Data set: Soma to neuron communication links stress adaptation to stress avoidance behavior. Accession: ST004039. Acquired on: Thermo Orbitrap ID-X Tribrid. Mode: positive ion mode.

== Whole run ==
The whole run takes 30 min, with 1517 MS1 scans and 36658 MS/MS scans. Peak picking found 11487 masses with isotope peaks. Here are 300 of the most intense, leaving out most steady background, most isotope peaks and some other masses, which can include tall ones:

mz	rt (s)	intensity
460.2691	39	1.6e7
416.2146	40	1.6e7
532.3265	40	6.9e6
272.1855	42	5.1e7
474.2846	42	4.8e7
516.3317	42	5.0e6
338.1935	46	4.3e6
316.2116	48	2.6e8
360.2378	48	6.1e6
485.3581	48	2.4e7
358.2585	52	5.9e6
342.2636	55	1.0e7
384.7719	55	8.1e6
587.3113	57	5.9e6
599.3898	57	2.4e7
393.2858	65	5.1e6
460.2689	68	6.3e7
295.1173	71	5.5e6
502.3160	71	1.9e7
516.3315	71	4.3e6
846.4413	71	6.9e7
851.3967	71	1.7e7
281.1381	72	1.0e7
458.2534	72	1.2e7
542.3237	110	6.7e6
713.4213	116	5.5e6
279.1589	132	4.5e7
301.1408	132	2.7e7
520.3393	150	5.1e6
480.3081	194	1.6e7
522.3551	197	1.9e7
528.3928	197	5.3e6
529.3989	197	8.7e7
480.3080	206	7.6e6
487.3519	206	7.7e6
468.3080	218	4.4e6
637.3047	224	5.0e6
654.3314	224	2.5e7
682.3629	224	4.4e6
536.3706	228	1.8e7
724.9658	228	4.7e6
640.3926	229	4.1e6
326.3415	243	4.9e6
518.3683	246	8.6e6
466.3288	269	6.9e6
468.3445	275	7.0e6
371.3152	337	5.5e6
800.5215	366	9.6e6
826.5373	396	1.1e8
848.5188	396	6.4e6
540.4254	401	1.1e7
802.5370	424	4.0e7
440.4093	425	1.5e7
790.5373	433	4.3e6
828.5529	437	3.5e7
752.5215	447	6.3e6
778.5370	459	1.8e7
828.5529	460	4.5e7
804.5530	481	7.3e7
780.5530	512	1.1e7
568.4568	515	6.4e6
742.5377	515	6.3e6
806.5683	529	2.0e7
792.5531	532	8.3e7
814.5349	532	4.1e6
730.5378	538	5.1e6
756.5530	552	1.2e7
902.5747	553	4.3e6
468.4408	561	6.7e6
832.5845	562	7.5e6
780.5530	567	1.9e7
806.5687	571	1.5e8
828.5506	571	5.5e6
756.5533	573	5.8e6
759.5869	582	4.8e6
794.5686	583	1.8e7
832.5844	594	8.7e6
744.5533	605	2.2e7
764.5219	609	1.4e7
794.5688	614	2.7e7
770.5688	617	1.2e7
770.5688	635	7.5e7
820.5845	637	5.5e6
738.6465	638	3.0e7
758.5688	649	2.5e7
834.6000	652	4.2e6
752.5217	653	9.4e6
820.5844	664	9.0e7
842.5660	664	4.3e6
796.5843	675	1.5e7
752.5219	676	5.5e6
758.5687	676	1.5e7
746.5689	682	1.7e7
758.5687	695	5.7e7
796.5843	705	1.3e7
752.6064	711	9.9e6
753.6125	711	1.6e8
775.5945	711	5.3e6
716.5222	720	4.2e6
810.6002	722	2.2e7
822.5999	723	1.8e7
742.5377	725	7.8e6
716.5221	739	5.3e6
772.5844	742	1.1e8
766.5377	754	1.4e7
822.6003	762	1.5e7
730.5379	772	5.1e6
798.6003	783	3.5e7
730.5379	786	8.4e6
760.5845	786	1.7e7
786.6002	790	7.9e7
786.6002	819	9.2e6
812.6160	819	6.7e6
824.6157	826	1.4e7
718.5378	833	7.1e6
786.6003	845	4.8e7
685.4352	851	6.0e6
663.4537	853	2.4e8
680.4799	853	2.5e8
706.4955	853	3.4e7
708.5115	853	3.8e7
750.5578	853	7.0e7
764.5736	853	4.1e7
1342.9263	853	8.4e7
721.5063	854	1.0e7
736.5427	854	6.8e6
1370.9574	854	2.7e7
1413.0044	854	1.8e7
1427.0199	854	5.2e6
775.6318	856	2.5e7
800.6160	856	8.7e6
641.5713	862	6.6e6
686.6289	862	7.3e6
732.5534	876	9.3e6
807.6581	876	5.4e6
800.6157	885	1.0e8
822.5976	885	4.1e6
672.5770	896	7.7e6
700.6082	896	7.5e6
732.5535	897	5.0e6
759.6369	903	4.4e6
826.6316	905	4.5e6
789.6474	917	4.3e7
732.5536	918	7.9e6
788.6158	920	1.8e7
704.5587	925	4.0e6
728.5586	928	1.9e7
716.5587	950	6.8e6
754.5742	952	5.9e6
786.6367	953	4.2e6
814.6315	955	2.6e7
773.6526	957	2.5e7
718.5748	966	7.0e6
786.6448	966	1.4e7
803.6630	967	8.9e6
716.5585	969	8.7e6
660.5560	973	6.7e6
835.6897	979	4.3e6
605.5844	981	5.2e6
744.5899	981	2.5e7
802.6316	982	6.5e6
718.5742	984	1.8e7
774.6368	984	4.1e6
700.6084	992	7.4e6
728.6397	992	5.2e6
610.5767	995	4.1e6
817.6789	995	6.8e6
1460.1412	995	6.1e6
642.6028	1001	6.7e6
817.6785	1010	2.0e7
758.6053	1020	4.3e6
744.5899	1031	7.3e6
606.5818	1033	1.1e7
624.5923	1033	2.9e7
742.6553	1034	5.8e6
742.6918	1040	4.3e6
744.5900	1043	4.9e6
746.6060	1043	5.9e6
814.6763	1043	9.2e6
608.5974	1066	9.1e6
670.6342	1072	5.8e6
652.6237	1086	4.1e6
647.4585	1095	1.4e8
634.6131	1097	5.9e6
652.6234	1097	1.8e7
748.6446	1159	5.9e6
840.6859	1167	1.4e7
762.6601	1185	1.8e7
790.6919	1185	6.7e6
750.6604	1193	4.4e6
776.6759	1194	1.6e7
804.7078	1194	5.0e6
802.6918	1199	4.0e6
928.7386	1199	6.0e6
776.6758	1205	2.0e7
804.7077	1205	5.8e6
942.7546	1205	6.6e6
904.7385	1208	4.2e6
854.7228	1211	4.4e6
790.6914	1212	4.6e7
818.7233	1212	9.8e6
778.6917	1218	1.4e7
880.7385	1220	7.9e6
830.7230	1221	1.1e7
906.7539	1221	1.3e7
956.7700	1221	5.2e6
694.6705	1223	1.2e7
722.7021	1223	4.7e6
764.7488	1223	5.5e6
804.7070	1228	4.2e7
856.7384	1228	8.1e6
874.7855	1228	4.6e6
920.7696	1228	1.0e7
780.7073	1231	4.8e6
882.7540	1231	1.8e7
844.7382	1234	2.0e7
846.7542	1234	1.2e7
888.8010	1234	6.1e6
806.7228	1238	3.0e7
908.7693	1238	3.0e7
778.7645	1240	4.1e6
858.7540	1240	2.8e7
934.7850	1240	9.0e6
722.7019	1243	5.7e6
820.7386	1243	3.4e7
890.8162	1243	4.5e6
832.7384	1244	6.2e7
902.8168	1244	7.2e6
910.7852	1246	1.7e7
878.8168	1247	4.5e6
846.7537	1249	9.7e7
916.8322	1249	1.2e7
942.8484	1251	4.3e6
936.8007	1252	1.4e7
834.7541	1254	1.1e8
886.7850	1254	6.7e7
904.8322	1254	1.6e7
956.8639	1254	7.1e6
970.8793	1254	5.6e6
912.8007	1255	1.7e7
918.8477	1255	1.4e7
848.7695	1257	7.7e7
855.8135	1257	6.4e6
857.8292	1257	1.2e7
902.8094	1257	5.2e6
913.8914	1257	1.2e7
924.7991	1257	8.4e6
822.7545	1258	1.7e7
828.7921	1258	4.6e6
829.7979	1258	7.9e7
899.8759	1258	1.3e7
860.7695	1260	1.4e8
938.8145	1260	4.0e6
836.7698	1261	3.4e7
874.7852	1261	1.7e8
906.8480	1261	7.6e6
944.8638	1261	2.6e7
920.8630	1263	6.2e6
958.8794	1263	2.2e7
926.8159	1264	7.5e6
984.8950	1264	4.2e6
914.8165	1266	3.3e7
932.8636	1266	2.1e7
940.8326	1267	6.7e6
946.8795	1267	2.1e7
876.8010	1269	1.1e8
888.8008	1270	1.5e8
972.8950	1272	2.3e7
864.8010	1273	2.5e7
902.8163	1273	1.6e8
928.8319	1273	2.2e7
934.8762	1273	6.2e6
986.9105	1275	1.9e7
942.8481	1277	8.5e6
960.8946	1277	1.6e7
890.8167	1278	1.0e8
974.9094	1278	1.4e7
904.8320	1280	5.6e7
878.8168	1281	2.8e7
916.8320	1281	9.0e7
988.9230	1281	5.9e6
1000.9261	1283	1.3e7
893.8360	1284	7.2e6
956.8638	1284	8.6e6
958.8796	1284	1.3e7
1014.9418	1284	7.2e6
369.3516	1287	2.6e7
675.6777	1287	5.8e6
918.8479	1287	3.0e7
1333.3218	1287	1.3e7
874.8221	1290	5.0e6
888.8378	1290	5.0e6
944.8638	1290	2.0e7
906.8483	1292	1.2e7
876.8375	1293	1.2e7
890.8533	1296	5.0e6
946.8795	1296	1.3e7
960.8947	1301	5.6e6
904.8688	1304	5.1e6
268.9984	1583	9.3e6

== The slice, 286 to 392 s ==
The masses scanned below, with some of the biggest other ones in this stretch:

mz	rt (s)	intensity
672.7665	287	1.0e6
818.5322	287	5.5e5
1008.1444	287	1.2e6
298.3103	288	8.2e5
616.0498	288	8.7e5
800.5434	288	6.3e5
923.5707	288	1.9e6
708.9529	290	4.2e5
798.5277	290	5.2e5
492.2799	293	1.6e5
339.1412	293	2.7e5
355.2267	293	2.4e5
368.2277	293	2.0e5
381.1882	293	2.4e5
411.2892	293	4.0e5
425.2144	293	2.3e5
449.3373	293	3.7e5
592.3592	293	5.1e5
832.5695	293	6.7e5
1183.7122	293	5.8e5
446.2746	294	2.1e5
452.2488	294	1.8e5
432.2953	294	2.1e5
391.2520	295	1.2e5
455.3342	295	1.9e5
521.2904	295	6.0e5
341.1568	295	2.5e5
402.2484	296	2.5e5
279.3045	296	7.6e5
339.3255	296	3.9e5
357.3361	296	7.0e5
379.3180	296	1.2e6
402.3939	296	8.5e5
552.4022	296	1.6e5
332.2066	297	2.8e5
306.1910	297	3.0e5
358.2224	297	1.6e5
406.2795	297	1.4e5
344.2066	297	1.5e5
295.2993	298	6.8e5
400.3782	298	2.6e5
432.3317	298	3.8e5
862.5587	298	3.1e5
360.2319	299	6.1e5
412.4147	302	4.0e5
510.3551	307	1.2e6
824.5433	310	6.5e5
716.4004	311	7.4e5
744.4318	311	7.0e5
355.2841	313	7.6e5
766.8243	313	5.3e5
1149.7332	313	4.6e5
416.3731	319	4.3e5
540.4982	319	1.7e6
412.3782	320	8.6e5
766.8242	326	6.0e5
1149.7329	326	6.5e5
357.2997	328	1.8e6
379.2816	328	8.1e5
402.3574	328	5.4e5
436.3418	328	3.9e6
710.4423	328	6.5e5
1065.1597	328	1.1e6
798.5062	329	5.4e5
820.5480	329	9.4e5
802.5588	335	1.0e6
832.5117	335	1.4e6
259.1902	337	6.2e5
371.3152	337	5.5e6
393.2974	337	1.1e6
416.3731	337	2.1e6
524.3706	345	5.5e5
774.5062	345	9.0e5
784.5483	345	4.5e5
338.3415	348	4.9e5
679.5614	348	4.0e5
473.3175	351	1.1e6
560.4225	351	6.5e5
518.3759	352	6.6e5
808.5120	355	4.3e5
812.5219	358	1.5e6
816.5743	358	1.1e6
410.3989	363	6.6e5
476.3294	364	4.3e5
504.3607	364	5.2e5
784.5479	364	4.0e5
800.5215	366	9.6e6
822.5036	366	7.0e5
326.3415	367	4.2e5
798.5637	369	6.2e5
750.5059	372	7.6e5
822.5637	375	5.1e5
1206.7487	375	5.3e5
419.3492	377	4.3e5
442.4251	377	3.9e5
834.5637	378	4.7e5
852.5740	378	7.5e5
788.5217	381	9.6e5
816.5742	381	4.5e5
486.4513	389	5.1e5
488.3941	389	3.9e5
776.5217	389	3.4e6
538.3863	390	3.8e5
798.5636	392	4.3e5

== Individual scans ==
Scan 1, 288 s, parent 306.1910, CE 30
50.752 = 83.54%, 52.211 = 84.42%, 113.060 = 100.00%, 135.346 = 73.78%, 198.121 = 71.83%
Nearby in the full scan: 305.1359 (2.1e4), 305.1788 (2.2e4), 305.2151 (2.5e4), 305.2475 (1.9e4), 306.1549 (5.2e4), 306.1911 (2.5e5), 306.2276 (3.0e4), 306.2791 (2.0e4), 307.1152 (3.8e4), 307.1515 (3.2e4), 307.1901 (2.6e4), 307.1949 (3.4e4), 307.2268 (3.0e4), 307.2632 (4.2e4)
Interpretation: Tentative composition C14H28NO6+. A better scan would help confirm this. Some main peaks are unassigned, so the spectrum may be mixed.

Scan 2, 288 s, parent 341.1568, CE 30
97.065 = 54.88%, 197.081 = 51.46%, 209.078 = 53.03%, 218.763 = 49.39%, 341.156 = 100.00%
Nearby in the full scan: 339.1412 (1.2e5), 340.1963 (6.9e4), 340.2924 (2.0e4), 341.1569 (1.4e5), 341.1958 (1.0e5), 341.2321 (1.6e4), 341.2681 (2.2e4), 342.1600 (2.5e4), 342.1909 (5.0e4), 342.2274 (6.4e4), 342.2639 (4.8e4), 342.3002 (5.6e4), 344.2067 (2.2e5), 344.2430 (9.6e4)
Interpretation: Tentative composition C15H26NaO7+. A better scan would help confirm this.
Peaks: 341.156: precursor; 209.078: C9H14NaO4+; 197.081: C10H13O4+; 97.065: C6H9O+

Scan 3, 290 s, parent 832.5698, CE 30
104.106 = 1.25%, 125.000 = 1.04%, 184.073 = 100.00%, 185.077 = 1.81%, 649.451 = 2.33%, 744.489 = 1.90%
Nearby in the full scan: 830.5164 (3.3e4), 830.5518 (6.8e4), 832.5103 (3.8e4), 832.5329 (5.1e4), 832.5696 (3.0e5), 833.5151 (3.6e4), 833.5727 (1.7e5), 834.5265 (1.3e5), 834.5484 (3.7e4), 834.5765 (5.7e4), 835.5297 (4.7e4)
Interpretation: Tentative composition C44H83NO11P+.
Peaks: 184.073: C5H15NO4P+
Ranked candidates for C44H82NO11P [M+H]+: 10% p-isopgf2-pc, CCCCCCCCCCCCCCCC(=O)OCC(COP(=O)([O-])OCC[N+](C)(C)C)OC(=O)CCCC=CCC1C(O)CC(O)C1C=CC(O)CCCCC; 3% CCCCCCCCCCCCCCCC(=O)OC(COC(=O)CCCCCCC1C(O)CC(=O)C1C=CC(O)CCCCC)COP(=O)([O-])OCC[N+](C)(C)C; 87% not listed

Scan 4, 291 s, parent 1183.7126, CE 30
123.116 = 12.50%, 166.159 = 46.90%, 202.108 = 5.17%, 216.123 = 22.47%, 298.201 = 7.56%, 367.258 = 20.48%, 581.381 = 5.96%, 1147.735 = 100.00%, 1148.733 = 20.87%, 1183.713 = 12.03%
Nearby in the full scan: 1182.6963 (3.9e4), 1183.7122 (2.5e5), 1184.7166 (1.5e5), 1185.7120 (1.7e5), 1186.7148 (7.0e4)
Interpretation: Losses from the precursor: HCl to 1147.735. By mass alone: 166.159 C11H20N+, 123.116 C9H15+.

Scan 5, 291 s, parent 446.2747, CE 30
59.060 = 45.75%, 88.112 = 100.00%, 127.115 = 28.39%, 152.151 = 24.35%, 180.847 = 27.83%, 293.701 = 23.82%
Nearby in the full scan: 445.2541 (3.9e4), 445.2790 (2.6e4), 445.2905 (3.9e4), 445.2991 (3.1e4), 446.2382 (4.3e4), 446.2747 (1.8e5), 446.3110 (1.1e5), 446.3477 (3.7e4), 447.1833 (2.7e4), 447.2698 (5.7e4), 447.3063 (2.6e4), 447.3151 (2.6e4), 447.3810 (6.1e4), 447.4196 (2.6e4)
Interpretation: By mass alone: 88.112 C5H14N+, 59.060 C2H7N2+. The spectrum may be mixed.

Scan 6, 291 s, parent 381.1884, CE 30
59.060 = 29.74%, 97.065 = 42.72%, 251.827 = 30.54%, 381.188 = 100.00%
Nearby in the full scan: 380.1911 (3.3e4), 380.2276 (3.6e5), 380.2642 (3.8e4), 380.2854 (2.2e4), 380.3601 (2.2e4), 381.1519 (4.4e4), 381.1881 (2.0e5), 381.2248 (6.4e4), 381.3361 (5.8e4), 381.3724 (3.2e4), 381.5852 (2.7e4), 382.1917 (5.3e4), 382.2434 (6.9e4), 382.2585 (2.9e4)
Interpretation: Tentative composition C18H30NaO7+. This ion alone may not settle the call. The spectrum may be mixed.

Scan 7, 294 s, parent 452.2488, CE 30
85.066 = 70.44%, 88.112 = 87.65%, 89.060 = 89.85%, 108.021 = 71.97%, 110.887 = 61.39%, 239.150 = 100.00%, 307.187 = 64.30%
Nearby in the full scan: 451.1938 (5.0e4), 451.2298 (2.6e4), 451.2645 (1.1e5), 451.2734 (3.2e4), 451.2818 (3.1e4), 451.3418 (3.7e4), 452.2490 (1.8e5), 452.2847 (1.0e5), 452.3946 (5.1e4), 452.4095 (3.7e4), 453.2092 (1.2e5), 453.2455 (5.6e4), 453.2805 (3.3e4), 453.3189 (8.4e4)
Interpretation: Tentative composition C20H38NO10+. The call may need more than this one scan. The spectrum may be mixed.

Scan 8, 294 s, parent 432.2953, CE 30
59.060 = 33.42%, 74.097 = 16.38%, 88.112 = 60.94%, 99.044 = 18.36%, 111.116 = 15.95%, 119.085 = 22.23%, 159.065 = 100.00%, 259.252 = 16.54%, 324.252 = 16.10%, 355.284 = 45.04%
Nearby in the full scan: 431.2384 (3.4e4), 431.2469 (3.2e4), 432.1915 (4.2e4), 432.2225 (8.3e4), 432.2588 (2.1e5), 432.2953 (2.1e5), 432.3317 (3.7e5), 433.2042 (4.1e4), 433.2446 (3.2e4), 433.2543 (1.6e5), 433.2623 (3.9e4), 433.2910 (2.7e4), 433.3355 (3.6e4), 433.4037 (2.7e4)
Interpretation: Tentative formulas, best first: C22H42NO7+ 0.67. Under C22H42NO7+: fragment formulas: 355.284 C21H39O4+, 159.065 C7H11O4+, 119.085 C9H11+, 111.116 C8H15+, 99.044 C5H7O2+. The spectrum may be mixed.

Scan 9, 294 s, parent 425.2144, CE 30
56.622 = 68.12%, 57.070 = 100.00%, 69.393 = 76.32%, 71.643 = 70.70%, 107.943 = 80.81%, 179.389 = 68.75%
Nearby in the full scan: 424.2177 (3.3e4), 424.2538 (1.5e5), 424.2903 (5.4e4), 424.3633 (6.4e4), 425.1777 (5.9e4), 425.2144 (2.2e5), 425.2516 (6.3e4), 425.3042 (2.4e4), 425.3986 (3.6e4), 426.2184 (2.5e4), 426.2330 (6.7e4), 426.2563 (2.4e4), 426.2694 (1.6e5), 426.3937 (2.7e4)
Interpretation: Tentative composition C20H34NaO8+. This ion alone may not settle the call. Some main peaks are unassigned, so the spectrum may be mixed.

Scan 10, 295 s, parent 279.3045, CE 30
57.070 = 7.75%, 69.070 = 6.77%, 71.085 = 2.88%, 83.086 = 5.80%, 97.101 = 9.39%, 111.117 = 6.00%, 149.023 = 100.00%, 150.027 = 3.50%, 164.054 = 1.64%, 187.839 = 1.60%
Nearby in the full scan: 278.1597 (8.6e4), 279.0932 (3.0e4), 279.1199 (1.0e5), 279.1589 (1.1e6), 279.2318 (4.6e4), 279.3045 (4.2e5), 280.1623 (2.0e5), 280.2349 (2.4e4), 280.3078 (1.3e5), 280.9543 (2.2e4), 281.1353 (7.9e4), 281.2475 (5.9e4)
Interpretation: The ion is C20H39+. This ion alone may not settle the call. Some main peaks are unassigned, so the spectrum may be mixed. The spectrum may be mixed.

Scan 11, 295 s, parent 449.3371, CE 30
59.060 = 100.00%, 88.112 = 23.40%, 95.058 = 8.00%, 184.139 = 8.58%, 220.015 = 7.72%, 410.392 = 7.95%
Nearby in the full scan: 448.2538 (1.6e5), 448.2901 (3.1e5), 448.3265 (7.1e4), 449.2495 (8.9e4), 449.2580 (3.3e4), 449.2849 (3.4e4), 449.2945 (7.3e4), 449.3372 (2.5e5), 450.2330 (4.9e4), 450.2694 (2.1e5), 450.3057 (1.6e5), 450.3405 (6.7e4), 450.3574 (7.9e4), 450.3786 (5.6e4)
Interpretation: Tentative composition C26H45N2O4+. A better scan would help confirm this. The spectrum may be mixed.
Peaks: 88.112: C5H14N+; 59.060: C2H7N2+

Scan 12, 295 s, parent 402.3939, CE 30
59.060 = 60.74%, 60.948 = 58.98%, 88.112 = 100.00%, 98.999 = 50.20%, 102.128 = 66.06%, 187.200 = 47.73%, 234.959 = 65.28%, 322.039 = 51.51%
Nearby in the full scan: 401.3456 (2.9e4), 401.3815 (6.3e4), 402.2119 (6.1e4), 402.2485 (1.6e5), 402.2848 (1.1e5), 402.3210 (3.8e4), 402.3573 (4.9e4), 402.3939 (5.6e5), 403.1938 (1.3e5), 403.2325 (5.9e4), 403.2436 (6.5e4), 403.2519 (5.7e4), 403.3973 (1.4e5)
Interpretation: Tentative composition C24H52NO3+. Some main peaks are unassigned, so the spectrum may be mixed. The spectrum may be mixed.

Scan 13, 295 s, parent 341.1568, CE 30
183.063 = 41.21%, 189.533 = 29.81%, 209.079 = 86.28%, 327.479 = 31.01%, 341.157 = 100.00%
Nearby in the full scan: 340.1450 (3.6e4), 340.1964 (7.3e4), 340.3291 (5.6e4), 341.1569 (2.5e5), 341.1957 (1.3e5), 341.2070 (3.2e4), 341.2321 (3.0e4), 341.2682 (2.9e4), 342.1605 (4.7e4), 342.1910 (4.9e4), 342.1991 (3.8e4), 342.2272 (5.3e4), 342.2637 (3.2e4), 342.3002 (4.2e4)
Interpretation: Tentative composition C15H26NaO7+. A better scan would help confirm this. The spectrum may be mixed.

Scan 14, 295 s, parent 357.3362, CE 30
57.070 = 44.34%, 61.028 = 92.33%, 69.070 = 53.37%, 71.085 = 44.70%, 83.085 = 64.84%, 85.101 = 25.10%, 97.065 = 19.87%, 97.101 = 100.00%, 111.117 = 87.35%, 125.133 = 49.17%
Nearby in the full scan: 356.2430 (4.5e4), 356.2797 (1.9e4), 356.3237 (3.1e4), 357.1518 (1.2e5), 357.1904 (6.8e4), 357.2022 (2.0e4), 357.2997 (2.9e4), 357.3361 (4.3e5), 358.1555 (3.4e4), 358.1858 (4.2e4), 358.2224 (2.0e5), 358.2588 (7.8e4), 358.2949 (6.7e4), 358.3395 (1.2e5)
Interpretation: C22H45O3+; most likely C22H44O3 as [M+H]+. No structure assigned.
Peaks: 125.133: C9H17+; 111.117: C8H15+; 97.101: C7H13+; 97.065: C6H9O+; 85.101: C6H13+; 83.085: C6H11+; 71.085: C5H11+; 69.070: C5H9+; 61.028: C2H5O2+; 57.070: C4H9+
Ranked candidates for C22H44O3 [M+H]+: 23% 20-hydroxyicosyl acetate, CC(=O)OCCCCCCCCCCCCCCCCCCCCO; 77% not listed

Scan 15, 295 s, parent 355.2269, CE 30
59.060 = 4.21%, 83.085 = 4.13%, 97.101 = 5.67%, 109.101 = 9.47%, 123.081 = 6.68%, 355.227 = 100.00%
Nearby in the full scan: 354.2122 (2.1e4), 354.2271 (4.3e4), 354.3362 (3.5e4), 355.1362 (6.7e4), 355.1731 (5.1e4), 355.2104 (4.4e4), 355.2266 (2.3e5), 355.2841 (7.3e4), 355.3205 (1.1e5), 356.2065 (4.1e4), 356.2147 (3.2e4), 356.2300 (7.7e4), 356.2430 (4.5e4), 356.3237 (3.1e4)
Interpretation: Tentative composition C23H31O3+. The spectrum may be mixed.
Peaks: 355.227: precursor; 123.081: C8H11O+; 109.101: C8H13+; 97.101: C7H13+; 83.085: C6H11+

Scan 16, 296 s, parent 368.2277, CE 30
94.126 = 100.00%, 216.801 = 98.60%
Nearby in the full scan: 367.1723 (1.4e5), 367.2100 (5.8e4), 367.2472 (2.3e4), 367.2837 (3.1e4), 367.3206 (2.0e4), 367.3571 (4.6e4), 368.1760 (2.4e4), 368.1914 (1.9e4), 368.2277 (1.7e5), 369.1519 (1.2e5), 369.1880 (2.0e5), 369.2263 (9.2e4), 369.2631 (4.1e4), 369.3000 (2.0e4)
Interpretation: Tentative composition C16H34NO8+. This ion alone may not settle the call. Some main peaks are unassigned, so the spectrum may be mixed.

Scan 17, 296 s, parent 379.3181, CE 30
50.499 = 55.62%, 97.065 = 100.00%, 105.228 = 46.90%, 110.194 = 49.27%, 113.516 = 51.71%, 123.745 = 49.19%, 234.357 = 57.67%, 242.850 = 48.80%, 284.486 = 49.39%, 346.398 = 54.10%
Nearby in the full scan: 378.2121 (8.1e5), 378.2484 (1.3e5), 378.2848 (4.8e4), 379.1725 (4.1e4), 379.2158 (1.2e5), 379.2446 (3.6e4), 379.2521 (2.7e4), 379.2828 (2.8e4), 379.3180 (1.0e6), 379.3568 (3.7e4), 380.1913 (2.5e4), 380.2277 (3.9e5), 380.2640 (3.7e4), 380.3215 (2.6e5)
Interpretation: Elutes with scan 14, and together they fit one molecule, C22H44O3, as [M+H]+ there and [M+Na]+ here. The ion is then C22H44NaO3+.

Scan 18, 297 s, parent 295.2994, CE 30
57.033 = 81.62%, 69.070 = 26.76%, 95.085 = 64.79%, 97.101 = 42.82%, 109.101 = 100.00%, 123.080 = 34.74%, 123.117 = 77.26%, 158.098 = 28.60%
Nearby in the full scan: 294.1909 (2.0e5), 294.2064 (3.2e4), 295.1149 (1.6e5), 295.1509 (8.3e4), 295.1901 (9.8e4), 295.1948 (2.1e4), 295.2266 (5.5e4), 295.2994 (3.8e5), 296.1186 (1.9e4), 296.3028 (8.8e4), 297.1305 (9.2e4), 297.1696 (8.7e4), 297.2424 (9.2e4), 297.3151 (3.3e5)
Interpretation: The ion is C20H39O+.
Peaks: 123.117: C9H15+; 109.101: C8H13+; 97.101: C7H13+; 95.085: C7H11+; 69.070: C5H9+; 57.033: C3H5O+
Ranked candidates for C20H38O [M+H]+: 8% icos-11-en-3-one, CCCCCCCCC=CCCCCCCCC(=O)CC; 92% not listed

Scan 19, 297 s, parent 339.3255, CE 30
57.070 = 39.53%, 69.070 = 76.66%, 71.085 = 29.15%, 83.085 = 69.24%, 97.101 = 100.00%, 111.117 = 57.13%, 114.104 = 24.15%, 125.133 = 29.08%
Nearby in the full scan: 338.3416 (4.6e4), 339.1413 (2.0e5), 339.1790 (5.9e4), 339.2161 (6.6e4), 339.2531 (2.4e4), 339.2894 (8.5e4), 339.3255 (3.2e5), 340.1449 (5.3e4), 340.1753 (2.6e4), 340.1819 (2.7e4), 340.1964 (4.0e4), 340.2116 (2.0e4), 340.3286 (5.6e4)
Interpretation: Comes out with scan 14, and together they fit one molecule, C22H44O3, as [M+H]+ there and [M+H-H2O]+ here. That would make the ion C22H43O2+.
Peaks: 125.133: C9H17+; 111.117: C8H15+; 97.101: C7H13+; 83.085: C6H11+; 71.085: C5H11+; 69.070: C5H9+; 57.070: C4H9+

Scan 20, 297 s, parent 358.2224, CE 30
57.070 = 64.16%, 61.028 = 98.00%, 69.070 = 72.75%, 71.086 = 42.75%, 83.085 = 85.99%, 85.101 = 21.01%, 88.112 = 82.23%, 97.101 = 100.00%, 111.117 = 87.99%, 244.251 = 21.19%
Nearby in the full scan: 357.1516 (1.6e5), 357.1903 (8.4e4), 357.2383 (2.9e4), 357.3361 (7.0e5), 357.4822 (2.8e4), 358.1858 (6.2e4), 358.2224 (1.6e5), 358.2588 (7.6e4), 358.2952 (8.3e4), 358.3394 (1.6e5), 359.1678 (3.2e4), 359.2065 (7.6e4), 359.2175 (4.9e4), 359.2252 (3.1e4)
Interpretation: Tentative composition C18H32NO6+. A better scan would help confirm this. The spectrum may be mixed.
Peaks: 111.117: C8H15+; 97.101: C7H13+; 88.112: C5H14N+; 85.101: C6H13+; 83.085: C6H11+; 71.086: C5H11+; 69.070: C5H9+; 61.028: C2H5O2+; 57.070: C4H9+

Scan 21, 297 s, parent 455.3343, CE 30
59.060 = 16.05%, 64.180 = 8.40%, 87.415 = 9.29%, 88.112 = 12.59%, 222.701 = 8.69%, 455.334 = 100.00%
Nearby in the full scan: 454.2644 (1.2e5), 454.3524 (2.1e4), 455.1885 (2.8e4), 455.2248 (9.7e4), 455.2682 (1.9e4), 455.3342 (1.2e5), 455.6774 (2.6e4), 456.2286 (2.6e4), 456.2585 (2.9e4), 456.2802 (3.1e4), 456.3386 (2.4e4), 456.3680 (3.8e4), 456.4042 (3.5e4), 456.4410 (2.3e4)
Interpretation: Tentative composition C24H48NaO6+. This ion alone may not settle the call. The spectrum may be mixed.

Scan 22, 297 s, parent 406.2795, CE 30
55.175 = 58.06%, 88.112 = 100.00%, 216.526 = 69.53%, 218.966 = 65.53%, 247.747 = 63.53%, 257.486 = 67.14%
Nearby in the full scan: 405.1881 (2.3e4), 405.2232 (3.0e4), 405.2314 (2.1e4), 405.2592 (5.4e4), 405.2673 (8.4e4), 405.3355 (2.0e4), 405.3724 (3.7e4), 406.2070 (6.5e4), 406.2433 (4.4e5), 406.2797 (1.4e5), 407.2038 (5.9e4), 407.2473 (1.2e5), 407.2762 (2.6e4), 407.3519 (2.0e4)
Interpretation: Tentative composition C20H40NO7+. A better scan would help confirm this. Some main peaks are unassigned, so the spectrum may be mixed. The spectrum may be mixed.

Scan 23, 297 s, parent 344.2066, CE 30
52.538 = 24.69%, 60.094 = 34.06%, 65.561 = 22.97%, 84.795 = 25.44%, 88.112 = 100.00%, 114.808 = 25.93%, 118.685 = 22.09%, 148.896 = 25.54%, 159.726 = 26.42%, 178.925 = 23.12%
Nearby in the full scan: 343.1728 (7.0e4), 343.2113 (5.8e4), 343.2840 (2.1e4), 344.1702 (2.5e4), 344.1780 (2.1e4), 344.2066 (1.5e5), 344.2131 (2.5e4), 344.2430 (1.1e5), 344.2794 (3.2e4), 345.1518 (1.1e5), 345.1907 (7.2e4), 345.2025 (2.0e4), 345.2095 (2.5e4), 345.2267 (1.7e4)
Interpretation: Tentative composition C17H30NO6+. This ion alone may not settle the call. Some main peaks are unassigned, so the spectrum may be mixed. The spectrum may be mixed.

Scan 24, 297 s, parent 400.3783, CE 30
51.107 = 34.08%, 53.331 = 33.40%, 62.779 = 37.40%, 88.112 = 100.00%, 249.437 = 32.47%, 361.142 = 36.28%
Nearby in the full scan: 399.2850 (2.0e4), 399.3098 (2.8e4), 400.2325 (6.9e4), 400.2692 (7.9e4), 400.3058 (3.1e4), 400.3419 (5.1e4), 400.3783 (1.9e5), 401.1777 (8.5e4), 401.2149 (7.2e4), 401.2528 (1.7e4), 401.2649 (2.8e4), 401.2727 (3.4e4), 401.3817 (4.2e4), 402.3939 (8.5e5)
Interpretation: The ion is C24H50NO3+. A better scan would help confirm this. Some main peaks are unassigned, so the spectrum may be mixed. The spectrum may be mixed.

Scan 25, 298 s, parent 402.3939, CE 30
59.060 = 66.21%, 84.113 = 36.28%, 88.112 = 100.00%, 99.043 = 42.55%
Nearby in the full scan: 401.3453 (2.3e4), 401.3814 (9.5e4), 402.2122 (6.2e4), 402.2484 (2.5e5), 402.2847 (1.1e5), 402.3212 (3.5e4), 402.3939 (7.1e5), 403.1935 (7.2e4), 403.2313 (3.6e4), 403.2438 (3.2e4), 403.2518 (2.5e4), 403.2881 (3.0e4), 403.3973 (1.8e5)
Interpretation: Tentative composition C24H52NO3+.
Peaks: 99.043: C5H7O2+

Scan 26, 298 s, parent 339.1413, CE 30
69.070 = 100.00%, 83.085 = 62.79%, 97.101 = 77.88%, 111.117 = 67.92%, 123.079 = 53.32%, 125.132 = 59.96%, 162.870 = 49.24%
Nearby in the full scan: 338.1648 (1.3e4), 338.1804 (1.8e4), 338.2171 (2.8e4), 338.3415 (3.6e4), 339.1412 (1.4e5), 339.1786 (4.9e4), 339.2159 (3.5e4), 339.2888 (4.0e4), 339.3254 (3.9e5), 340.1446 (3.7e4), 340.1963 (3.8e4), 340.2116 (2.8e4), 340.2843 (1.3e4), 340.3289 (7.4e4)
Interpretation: C15H24NaO7+; most likely C15H24O7 as [M+Na]+. No structure assigned. This ion alone may not settle the call. The spectrum may be mixed.
Peaks: 125.132: C9H17+; 123.079: C8H11O+; 111.117: C8H15+; 97.101: C7H13+; 83.085: C6H11+; 69.070: C5H9+

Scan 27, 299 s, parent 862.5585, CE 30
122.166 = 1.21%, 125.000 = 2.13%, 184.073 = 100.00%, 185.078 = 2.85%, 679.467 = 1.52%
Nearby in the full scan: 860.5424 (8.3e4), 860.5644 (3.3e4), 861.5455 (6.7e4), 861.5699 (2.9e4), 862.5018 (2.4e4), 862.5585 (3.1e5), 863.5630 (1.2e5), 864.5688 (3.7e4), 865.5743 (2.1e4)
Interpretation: Tentative composition C48H81NO10P+. Likely class: Glycerophospholipids.
Peaks: 184.073: C5H15NO4P+
Ranked candidates for C48H80NO10P [M+H]+: 4% CCCCCC=CCC=CCC=CC=CC(=O)CCCC(=O)OC(COC(=O)CCCCCCCCc1oc(CCCCC)c(C)c1C)COP(=O)([O-])OCC[N+](C)(C)C; 4% CCCCCC=CCC=CCC=CC=CC(=O)CCCC(=O)OC(COC(=O)CCCCCCCCCCc1oc(CCC)c(C)c1C)COP(=O)([O-])OCC[N+](C)(C)C; 3% CCC=CC(O)CC=CC=CCC=CCC=CCCCC(=O)OC(COC(=O)CCCCCCCCc1oc(CCCCC)c(C)c1C)COP(=O)([O-])OCC[N+](C)(C)C; 3% CCCCCC=CCC=CCC=CC=CC(=O)CCCC(=O)OCC(COP(=O)([O-])OCC[N+](C)(C)C)OC(=O)CCCCCCCCc1oc(CCCCC)c(C)c1C; 86% not listed

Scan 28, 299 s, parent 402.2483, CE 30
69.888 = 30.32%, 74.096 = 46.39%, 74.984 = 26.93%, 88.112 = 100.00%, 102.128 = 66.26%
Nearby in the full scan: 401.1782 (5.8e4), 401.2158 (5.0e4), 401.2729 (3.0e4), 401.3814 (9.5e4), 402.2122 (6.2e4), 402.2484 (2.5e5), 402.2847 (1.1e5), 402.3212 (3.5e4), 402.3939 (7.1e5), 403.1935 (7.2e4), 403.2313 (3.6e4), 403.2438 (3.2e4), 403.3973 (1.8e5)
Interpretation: Tentative composition C20H36NO7+. This ion alone may not settle the call. The spectrum may be mixed.
Peaks: 102.128: C6H16N+; 88.112: C5H14N+; 74.096: C4H12N+

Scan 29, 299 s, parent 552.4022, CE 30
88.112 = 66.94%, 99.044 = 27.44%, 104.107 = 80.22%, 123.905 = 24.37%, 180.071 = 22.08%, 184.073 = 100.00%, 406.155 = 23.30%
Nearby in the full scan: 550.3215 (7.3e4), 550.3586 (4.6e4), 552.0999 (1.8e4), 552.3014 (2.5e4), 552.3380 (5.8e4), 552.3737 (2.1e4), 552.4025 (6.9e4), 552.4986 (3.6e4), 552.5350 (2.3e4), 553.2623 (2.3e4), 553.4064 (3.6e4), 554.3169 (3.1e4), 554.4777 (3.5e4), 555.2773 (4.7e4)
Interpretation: Likely the lipid LPC 20:0 or its isomer PC O-20:0 (C28H58NO7P, [M+H]+). The spectrum may be mixed.
Peaks: 184.073: C5H15NO4P+; 104.107: C5H14NO+; 99.044: C5H7O2+; 88.112: C5H14N+

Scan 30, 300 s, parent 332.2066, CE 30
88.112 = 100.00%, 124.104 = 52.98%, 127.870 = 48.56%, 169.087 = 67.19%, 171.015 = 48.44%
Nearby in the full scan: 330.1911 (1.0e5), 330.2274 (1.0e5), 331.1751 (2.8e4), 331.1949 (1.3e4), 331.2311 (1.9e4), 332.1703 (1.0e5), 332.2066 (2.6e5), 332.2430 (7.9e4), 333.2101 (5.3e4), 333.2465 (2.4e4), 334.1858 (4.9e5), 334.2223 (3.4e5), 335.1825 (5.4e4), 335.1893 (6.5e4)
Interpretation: Tentative composition C16H30NO6+. A better scan would help confirm this.
Peaks: 169.087: C12H11N+•; 88.112: C5H14N+

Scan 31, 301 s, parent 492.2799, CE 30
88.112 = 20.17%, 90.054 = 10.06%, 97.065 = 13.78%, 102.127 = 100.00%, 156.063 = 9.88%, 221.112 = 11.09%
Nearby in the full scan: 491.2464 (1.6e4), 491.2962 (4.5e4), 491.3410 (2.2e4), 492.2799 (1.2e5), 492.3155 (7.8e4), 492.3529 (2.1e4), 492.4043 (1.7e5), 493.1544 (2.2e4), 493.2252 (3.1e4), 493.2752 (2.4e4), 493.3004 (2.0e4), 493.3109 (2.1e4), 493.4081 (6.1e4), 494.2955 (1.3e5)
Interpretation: By mass alone: 102.127 C6H16N+, 97.065 C6H9O+, 88.112 C5H14N+. The spectrum may be mixed.

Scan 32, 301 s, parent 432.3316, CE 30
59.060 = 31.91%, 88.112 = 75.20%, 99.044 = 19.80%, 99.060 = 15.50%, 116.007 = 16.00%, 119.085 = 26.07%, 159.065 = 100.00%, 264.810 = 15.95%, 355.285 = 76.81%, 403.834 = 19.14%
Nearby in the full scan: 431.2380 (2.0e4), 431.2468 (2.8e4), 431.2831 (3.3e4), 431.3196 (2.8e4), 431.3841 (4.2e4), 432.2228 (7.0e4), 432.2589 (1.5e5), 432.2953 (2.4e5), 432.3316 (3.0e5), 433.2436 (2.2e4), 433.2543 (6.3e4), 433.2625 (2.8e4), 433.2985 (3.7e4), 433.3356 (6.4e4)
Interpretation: The ion is C23H46NO6+.
Peaks: 159.065: C7H11O4+; 119.085: C9H11+; 99.044: C5H7O2+

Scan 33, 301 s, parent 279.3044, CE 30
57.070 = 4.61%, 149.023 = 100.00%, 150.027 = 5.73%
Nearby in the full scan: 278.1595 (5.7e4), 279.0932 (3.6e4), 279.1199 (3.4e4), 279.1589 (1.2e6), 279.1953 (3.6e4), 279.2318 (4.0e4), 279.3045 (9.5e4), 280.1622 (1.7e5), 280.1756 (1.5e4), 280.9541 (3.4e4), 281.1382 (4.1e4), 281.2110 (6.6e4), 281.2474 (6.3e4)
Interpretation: The ion is C20H39+. A better scan would help confirm this. Some main peaks are unassigned, so the spectrum may be mixed. The spectrum may be mixed.

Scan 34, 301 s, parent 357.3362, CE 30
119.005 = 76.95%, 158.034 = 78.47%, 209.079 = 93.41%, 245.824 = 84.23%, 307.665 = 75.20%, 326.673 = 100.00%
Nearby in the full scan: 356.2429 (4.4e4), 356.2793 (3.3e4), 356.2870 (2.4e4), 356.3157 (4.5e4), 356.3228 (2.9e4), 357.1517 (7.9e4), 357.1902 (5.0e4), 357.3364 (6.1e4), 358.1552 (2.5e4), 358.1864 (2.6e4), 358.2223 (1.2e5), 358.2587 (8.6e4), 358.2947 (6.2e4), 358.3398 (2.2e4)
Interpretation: The ion is C22H45O3+. A better scan would help confirm this. Some main peaks are unassigned, so the spectrum may be mixed. The spectrum may be mixed.

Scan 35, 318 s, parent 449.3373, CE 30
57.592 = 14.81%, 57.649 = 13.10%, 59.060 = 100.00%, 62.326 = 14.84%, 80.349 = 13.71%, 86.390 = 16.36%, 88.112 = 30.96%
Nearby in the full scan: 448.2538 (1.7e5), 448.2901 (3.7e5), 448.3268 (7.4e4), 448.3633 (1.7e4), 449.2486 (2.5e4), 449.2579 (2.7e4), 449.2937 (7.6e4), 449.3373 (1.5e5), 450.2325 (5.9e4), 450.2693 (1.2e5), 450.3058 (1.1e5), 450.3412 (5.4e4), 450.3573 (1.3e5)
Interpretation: Tentative composition C26H45N2O4+. A better scan would help confirm this.
Peaks: 88.112: C5H14N+; 59.060: C2H7N2+

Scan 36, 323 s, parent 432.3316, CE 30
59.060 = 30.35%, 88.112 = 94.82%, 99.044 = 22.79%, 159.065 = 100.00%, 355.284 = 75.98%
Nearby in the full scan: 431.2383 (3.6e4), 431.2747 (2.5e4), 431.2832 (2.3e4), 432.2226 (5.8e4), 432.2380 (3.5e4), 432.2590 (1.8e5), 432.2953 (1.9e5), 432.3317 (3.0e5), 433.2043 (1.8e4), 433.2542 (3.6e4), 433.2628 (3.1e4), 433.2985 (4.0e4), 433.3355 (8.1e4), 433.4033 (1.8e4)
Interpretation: The ion is C23H46NO6+.
Peaks: 355.284: C21H39O4+ loss of C2H7NO2; 159.065: C7H11O4+; 99.044: C5H7O2+

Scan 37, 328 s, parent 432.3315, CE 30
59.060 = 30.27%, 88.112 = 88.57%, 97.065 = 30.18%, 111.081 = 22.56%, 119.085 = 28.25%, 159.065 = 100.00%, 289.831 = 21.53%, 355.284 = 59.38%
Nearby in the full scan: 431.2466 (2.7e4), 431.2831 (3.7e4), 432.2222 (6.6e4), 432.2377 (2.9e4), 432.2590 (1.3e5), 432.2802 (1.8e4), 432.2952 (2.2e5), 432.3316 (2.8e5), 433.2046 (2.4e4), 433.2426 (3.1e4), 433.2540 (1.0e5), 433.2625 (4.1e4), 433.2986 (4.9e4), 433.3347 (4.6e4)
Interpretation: The ion is C23H46NO6+.
Peaks: 355.284: C21H39O4+ loss of C2H7NO2; 159.065: C7H11O4+; 119.085: C9H11+; 111.081: C7H11O+; 97.065: C6H9O+

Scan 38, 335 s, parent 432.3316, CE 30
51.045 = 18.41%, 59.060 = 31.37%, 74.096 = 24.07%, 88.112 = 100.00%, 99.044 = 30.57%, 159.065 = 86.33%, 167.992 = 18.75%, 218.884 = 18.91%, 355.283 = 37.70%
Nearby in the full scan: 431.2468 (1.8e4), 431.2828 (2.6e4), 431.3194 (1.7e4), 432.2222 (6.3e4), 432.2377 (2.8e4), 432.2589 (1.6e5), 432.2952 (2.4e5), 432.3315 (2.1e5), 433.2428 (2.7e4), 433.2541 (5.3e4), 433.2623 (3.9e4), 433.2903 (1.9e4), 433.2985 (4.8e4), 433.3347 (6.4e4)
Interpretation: The ion is C23H46NO6+.
Peaks: 355.283: C21H39O4+ loss of C2H7NO2; 159.065: C7H11O4+; 99.044: C5H7O2+

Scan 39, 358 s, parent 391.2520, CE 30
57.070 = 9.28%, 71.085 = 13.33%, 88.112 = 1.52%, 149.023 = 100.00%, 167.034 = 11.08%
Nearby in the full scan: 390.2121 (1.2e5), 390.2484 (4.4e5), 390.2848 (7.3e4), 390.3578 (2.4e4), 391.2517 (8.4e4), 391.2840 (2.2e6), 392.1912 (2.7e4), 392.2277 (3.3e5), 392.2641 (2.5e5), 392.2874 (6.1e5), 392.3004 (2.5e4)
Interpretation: By mass alone: 71.085 C5H11+, 57.070 C4H9+. The spectrum may be mixed.

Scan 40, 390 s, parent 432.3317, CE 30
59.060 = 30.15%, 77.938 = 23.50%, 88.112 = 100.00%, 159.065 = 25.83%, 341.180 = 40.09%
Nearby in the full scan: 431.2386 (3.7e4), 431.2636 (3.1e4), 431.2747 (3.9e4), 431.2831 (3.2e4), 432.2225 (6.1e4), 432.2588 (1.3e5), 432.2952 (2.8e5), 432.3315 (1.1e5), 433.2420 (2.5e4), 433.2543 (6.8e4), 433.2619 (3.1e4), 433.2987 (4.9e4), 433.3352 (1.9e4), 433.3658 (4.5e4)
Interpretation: By mass alone: 159.065 C7H11O4+, 88.112 C5H14N+, 59.060 C2H7N2+. The spectrum may be mixed.

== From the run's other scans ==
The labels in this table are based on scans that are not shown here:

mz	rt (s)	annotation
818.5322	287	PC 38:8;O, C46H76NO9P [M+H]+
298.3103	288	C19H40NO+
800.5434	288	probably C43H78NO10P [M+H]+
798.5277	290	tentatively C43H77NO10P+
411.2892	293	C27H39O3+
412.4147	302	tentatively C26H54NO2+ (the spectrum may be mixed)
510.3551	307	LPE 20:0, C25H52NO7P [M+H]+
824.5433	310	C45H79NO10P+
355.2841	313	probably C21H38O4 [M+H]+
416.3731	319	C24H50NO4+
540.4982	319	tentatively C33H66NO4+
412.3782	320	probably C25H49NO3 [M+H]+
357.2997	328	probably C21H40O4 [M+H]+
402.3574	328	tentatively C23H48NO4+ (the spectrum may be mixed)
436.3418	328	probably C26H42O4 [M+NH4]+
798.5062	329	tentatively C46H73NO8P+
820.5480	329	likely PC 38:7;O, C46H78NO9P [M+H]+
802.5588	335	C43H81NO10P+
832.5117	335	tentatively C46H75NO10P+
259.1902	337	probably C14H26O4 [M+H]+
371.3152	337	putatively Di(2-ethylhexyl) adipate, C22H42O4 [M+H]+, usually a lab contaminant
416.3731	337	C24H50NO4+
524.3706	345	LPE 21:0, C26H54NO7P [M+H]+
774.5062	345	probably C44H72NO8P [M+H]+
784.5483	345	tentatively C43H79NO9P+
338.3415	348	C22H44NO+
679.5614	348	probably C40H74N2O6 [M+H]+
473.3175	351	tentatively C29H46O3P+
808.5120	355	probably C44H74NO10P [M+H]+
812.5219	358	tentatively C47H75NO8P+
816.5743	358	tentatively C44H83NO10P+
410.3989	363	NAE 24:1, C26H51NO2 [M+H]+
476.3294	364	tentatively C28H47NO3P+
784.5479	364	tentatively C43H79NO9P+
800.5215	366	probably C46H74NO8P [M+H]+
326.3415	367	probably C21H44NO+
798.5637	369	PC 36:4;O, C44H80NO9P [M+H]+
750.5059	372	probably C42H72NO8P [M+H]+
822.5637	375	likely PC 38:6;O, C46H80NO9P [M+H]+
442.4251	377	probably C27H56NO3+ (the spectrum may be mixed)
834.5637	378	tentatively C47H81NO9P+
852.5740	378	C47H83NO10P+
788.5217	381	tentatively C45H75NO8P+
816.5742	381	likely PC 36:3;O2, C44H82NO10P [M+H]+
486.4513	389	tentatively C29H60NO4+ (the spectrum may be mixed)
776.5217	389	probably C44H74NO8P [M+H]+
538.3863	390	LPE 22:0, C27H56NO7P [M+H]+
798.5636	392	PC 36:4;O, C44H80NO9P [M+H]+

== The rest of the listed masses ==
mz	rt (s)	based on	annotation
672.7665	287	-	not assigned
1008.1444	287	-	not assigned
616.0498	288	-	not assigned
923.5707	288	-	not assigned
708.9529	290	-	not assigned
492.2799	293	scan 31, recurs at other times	not assigned (perhaps background, or a peak's tail)
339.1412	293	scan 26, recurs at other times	probably C15H24O7 [M+Na]+ (the spectrum may be mixed) (perhaps background, or a peak's tail)
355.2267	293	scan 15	tentatively C23H31O3+ (the spectrum may be mixed)
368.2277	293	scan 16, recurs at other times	tentatively C16H34NO8+ (the spectrum may be mixed) (perhaps background, or a peak's tail)
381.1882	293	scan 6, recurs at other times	tentatively C18H30NaO7+ (the spectrum may be mixed) (perhaps background, or a peak's tail)
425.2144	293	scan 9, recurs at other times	tentatively C20H34NaO8+ (the spectrum may be mixed) (perhaps background, or a peak's tail)
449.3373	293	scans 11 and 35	tentatively C26H45N2O4+ (the spectrum may be mixed)
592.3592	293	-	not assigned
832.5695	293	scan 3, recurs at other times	tentatively C44H83NO11P+ (perhaps background, or a peak's tail)
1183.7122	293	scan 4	not assigned
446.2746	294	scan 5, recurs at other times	not assigned (perhaps background, or a peak's tail)
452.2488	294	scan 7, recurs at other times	tentatively C20H38NO10+ (the spectrum may be mixed) (perhaps background, or a peak's tail)
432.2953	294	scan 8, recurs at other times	not assigned (perhaps background, or a peak's tail)
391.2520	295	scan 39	not assigned
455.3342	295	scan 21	tentatively C24H48NaO6+ (the spectrum may be mixed)
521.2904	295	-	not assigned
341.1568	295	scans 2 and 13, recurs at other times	tentatively C15H26NaO7+ (perhaps background, or a peak's tail)
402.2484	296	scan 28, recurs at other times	tentatively C20H36NO7+ (the spectrum may be mixed) (perhaps background, or a peak's tail)
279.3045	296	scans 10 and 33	probably C20H39+ (the spectrum may be mixed)
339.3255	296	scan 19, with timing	probably [M+H-H2O]+ of the molecule that gives 357.3361 (C22H44O3)
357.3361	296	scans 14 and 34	probably C22H44O3 [M+H]+
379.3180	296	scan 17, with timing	probably [M+Na]+ of the molecule that gives 357.3361 (C22H44O3)
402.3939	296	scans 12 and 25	tentatively C24H52NO3+ (the spectrum may be mixed)
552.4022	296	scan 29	likely LPC 20:0 or its isomer PC O-20:0, C28H58NO7P [M+H]+ (the spectrum may be mixed), often an added standard
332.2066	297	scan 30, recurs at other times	tentatively C16H30NO6+ (perhaps background, or a peak's tail)
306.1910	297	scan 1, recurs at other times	tentatively C14H28NO6+ (the spectrum may be mixed) (perhaps background, or a peak's tail)
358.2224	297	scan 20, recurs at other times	tentatively C18H32NO6+ (the spectrum may be mixed) (perhaps background, or a peak's tail)
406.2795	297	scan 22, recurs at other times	tentatively C20H40NO7+ (the spectrum may be mixed) (perhaps background, or a peak's tail)
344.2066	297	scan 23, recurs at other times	tentatively C17H30NO6+ (the spectrum may be mixed) (perhaps background, or a peak's tail)
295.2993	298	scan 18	C20H39O+
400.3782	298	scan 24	probably C24H50NO3+ (the spectrum may be mixed)
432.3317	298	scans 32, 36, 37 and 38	C23H46NO6+
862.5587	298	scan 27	tentatively C48H81NO10P+
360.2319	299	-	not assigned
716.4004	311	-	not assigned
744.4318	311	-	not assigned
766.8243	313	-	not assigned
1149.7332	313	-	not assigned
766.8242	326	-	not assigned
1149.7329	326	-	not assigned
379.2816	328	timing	probably [M+Na]+ of the molecule that gives 357.2997 (C21H40O4)
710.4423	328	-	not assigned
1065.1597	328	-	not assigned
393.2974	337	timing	probably [M+Na]+ of the molecule that gives 371.3152 (putatively Di(2-ethylhexyl) adipate), usually a lab contaminant
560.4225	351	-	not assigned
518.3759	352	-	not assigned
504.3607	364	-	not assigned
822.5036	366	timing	probably [M+Na]+ of the molecule that gives 800.5215 (C46H74NO8P)
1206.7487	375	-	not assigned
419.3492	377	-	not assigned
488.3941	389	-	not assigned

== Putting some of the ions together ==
- At 296 s, 3 masses probably come from one molecule, C22H44O3: 357.3361 [M+H]+, 379.3180 [M+Na]+ and 339.3255 [M+H-H2O]+.
- At 328 s, 2 masses probably come from one molecule, C21H40O4: 357.2997 [M+H]+ and 379.2816 [M+Na]+.
- At 337 s, 2 masses probably come from one molecule, putatively Di(2-ethylhexyl) adipate (C22H42O4), usually a lab contaminant: 371.3152 [M+H]+ and 393.2974 [M+Na]+.
- At 366 s, 2 masses probably come from one molecule, C46H74NO8P: 800.5215 [M+H]+ and 822.5036 [M+Na]+.